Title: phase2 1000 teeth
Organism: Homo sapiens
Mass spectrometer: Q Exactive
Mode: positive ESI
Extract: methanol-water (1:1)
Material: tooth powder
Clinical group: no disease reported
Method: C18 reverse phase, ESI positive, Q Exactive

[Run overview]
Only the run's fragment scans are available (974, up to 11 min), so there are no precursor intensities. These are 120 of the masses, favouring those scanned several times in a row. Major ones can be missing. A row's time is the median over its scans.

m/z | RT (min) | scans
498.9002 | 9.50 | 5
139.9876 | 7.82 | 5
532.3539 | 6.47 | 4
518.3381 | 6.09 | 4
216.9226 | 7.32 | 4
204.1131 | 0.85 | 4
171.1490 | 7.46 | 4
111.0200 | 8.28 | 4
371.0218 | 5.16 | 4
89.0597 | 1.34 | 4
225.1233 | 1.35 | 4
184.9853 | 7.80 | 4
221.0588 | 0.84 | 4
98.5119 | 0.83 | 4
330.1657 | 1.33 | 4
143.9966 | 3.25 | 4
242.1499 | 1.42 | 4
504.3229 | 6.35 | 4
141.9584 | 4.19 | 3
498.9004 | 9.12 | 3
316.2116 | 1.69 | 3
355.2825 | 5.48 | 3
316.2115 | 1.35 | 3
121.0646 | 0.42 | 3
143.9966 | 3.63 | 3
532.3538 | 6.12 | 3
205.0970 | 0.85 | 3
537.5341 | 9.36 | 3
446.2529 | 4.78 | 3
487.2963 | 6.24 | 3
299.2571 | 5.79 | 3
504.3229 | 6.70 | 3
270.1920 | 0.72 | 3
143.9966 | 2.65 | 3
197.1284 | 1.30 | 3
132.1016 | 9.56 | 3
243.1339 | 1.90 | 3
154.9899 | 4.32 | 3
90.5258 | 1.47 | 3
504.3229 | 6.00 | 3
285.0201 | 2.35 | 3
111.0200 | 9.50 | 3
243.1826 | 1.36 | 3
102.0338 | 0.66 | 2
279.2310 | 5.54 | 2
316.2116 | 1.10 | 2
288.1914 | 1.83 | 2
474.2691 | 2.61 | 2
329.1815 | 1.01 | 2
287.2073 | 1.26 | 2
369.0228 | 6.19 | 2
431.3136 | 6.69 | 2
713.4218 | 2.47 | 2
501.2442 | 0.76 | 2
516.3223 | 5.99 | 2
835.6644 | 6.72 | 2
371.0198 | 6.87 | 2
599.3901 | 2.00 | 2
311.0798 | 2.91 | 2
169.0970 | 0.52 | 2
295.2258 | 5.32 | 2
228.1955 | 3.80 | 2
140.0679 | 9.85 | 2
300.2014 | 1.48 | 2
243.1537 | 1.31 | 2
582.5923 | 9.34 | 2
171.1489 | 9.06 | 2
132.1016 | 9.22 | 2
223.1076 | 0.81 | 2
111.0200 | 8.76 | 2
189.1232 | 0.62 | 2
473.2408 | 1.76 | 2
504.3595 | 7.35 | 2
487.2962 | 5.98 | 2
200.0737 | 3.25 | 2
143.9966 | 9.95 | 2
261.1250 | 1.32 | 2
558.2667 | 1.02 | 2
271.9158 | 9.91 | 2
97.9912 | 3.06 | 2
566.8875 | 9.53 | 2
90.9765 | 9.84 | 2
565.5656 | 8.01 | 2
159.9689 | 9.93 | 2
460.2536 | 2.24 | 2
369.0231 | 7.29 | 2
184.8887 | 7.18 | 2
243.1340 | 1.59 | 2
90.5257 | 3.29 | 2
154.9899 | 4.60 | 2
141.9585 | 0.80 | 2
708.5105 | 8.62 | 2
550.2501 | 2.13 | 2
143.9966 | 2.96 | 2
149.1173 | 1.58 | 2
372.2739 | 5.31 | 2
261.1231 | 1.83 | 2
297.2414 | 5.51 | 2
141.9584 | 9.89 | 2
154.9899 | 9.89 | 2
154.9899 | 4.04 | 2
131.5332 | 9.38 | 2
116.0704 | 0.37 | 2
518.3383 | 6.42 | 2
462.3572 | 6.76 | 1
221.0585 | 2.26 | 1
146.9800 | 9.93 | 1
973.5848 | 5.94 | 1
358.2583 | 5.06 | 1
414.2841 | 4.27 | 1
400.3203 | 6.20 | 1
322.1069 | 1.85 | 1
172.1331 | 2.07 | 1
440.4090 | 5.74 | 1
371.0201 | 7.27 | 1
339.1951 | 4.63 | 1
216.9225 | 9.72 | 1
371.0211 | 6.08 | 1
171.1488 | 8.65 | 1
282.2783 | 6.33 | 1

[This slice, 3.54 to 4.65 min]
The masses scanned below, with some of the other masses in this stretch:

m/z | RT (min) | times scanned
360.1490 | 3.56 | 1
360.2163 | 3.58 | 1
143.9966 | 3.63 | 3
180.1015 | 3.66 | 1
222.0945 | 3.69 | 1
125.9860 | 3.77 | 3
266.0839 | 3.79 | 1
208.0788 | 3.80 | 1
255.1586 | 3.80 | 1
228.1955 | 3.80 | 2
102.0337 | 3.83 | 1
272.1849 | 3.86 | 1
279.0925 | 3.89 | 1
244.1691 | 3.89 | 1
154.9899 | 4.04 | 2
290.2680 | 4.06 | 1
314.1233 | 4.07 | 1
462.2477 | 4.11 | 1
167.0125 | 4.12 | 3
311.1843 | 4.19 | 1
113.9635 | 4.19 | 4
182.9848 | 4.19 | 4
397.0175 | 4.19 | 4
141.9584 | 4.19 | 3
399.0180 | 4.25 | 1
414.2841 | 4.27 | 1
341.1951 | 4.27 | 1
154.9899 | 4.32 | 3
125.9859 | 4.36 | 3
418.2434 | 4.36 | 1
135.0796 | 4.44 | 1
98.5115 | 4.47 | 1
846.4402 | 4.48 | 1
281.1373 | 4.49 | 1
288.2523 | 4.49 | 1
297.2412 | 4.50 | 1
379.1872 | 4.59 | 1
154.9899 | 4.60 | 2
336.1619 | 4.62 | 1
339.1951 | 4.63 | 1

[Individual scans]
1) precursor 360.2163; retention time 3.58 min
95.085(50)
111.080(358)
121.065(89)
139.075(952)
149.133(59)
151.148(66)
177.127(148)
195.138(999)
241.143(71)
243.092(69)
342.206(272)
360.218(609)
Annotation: The ion is C21H30NO4+.
Peak assignments: 95.085 C7H11+; 111.080 C7H11O+; 121.065 C8H9O+; 139.075 C8H11O2+; 149.133 C11H17+; 151.148 C11H19+; 177.127 C12H17O+ (C9H13NO3 lost); 195.138 C12H19O2+ (C9H11NO2 lost); 241.143 C13H21O4+ (C8H9N lost); 342.206 C21H28NO3+ (H2O lost); 360.218 C21H30NO4+ (precursor)

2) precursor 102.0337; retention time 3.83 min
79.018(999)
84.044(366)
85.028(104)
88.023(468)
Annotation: Tentative composition C7H4N+. Another ion of the same compound would help confirm this. Much of the strong signal is not assigned to this ion.

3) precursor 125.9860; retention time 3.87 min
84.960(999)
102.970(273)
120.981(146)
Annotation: Probably not a sample metabolite as such: calcium adduct ion, CaC3H4NO2+.

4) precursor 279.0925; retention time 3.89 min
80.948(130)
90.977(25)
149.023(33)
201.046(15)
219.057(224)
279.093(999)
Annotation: Tentative composition C18H16OP+. A better scan would help confirm this.

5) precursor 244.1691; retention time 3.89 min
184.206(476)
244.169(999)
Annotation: Tentative composition C16H22NO+. A better scan would help confirm this.

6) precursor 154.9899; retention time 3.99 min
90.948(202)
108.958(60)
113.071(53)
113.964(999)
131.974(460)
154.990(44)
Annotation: Reads as inorganic or metal-containing ion.

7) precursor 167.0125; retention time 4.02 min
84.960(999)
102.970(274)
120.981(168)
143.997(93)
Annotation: Reads as inorganic or metal-containing ion.

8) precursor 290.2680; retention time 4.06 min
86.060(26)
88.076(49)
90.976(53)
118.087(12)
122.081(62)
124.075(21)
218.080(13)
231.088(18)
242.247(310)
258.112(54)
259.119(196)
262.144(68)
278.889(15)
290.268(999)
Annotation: Tentative composition C16H36NO3+. A better scan would help confirm this.
Structure candidates for C16H32O3 [M+NH4]+, most likely first: 0.15 16-hydroxypalmitic acid, O=C(O)CCCCCCCCCCCCCCCO; 0.85 something else
Peak assignments: 86.060 C4H8NO+; 88.076 C4H10NO+; 118.087 C5H12NO2+ (C11H24O lost); 122.081 C4H12NO3+ (C12H24 lost); 242.247 C15H32NO+ (CH4O2 lost); 290.268 C16H36NO3+ (precursor)

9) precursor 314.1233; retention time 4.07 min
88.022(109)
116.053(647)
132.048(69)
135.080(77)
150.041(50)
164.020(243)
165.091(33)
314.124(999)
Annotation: Formula candidates: C15H24NO2S2+, score 0.75. The first would be C15H23NO2S2 as [M+H]+. Assuming C15H24NO2S2+: assigned ions: 165.091 C10H13O2+, 164.020 C5H10NOS2+, 150.041 C5H12NS2+, 135.080 C9H11O+, 132.048 C5H10NOS+, 116.053 C5H10NS+, 88.022 C3H6NS+. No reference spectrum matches.

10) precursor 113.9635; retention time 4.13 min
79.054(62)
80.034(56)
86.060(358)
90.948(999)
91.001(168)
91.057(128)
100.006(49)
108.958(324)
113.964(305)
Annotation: No confident formula. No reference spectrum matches.

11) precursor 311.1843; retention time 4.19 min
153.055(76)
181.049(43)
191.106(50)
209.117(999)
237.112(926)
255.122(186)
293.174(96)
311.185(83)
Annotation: C17H27O5+; most likely C17H26O5 as [M+H]+. No structure assigned.
Peak assignments: 153.055 C8H9O3+ (C9H18O2 lost); 181.049 C9H9O4+ (C8H18O lost); 191.106 C12H15O2+ (C5H12O3 lost); 209.117 C12H17O3+ (C5H10O2 lost); 237.112 C13H17O4+ (C4H10O lost); 255.122 C13H19O5+ (C4H8 lost); 293.174 C17H25O4+ (H2O lost); 311.185 C17H27O5+ (precursor)

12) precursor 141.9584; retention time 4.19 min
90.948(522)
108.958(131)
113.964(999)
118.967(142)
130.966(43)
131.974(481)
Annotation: Reads as inorganic or metal-containing ion.

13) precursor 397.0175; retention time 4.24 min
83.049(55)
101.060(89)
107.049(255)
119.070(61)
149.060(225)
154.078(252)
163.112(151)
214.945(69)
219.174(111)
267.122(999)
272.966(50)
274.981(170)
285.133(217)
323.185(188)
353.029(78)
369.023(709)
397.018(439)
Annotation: Precursor loses CO to 369.023. Low-mass fragments fit 163.112 C11H15O+, 119.070 C5H11O3+, 107.049 C7H7O+, 101.060 C5H9O2+, 83.049 C5H7O+. No confident formula. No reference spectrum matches.

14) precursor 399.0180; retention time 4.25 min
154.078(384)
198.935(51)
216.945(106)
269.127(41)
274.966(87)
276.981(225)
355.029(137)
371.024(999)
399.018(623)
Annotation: Precursor loses CO to 371.024, CO2 to 355.029. Formula candidates: C15H16BrN2O6+, score 0.41. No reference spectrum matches.

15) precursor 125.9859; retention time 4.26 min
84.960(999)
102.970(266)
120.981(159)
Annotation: Probably not a sample metabolite as such: calcium adduct ion, CaC3H4NO2+.

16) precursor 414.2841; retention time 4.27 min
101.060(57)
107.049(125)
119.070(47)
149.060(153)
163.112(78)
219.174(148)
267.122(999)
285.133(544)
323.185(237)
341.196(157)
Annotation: The ion is C22H40NO6+. Much of the strong signal is not assigned to this ion.

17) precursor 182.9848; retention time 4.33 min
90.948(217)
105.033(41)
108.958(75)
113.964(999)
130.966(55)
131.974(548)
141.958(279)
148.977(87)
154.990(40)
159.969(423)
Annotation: Probably not a sample metabolite as such: iron adduct ion, FeC5H7N2O2+.

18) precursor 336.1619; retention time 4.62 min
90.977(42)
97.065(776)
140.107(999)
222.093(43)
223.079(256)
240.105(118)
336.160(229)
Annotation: C18H26NO3S+; most likely C18H25NO3S as [M+H]+. No structure assigned.
Peak assignments: 97.065 C6H9O+; 140.107 C8H14NO+ (C10H12O2S lost); 223.079 C12H15O2S+ (C6H11NO lost); 240.105 C12H18NO2S+ (C6H8O lost); 336.160 C18H26NO3S+ (precursor)

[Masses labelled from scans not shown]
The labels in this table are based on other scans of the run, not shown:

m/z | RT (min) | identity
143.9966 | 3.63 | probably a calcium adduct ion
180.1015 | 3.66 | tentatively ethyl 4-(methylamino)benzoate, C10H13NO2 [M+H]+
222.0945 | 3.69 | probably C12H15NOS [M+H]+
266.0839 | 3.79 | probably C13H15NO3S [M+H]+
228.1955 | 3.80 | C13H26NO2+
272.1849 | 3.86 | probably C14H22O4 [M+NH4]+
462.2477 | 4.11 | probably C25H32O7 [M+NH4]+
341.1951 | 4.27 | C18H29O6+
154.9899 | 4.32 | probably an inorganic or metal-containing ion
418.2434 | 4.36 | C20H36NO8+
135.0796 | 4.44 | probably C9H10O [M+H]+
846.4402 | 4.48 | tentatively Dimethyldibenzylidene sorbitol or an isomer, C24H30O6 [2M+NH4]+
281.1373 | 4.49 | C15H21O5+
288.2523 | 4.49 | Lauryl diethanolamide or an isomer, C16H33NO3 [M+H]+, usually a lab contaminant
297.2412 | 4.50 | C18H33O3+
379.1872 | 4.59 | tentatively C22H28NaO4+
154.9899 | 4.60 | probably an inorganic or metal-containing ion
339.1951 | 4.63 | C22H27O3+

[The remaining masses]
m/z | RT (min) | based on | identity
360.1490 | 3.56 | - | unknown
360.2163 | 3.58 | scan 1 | C21H30NO4+
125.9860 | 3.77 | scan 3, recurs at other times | probably a calcium adduct ion (perhaps background, or a peak's tail)
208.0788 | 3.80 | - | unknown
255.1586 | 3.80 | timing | probably [M+H]+ of the molecule that gives 272.1849 (C14H22O4)
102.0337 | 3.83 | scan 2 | tentatively C7H4N+ (the spectrum may be mixed)
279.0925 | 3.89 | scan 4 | tentatively C18H16OP+
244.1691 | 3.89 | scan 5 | tentatively C16H22NO+
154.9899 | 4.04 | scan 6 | probably an inorganic or metal-containing ion
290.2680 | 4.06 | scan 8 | tentatively C16H36NO3+
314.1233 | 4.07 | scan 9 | unknown
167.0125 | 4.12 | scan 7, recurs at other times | probably an inorganic or metal-containing ion (perhaps background, or a peak's tail)
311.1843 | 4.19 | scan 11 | probably C17H26O5 [M+H]+
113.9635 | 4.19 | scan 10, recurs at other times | unknown (perhaps background, or a peak's tail)
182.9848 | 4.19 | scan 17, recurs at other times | probably an iron adduct ion (perhaps background, or a peak's tail)
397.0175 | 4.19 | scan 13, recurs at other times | unknown (perhaps background, or a peak's tail)
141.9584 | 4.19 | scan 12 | probably an inorganic or metal-containing ion
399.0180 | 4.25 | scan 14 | unknown
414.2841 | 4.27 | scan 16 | probably C22H40NO6+ (the spectrum may be mixed)
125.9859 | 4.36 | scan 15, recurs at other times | probably a calcium adduct ion (perhaps background, or a peak's tail)
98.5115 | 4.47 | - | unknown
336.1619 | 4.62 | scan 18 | probably C18H25NO3S [M+H]+

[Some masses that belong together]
- At 3.86 min, 2 masses probably come from one molecule, C14H22O4: 272.1849 [M+NH4]+ and 255.1586 [M+H]+.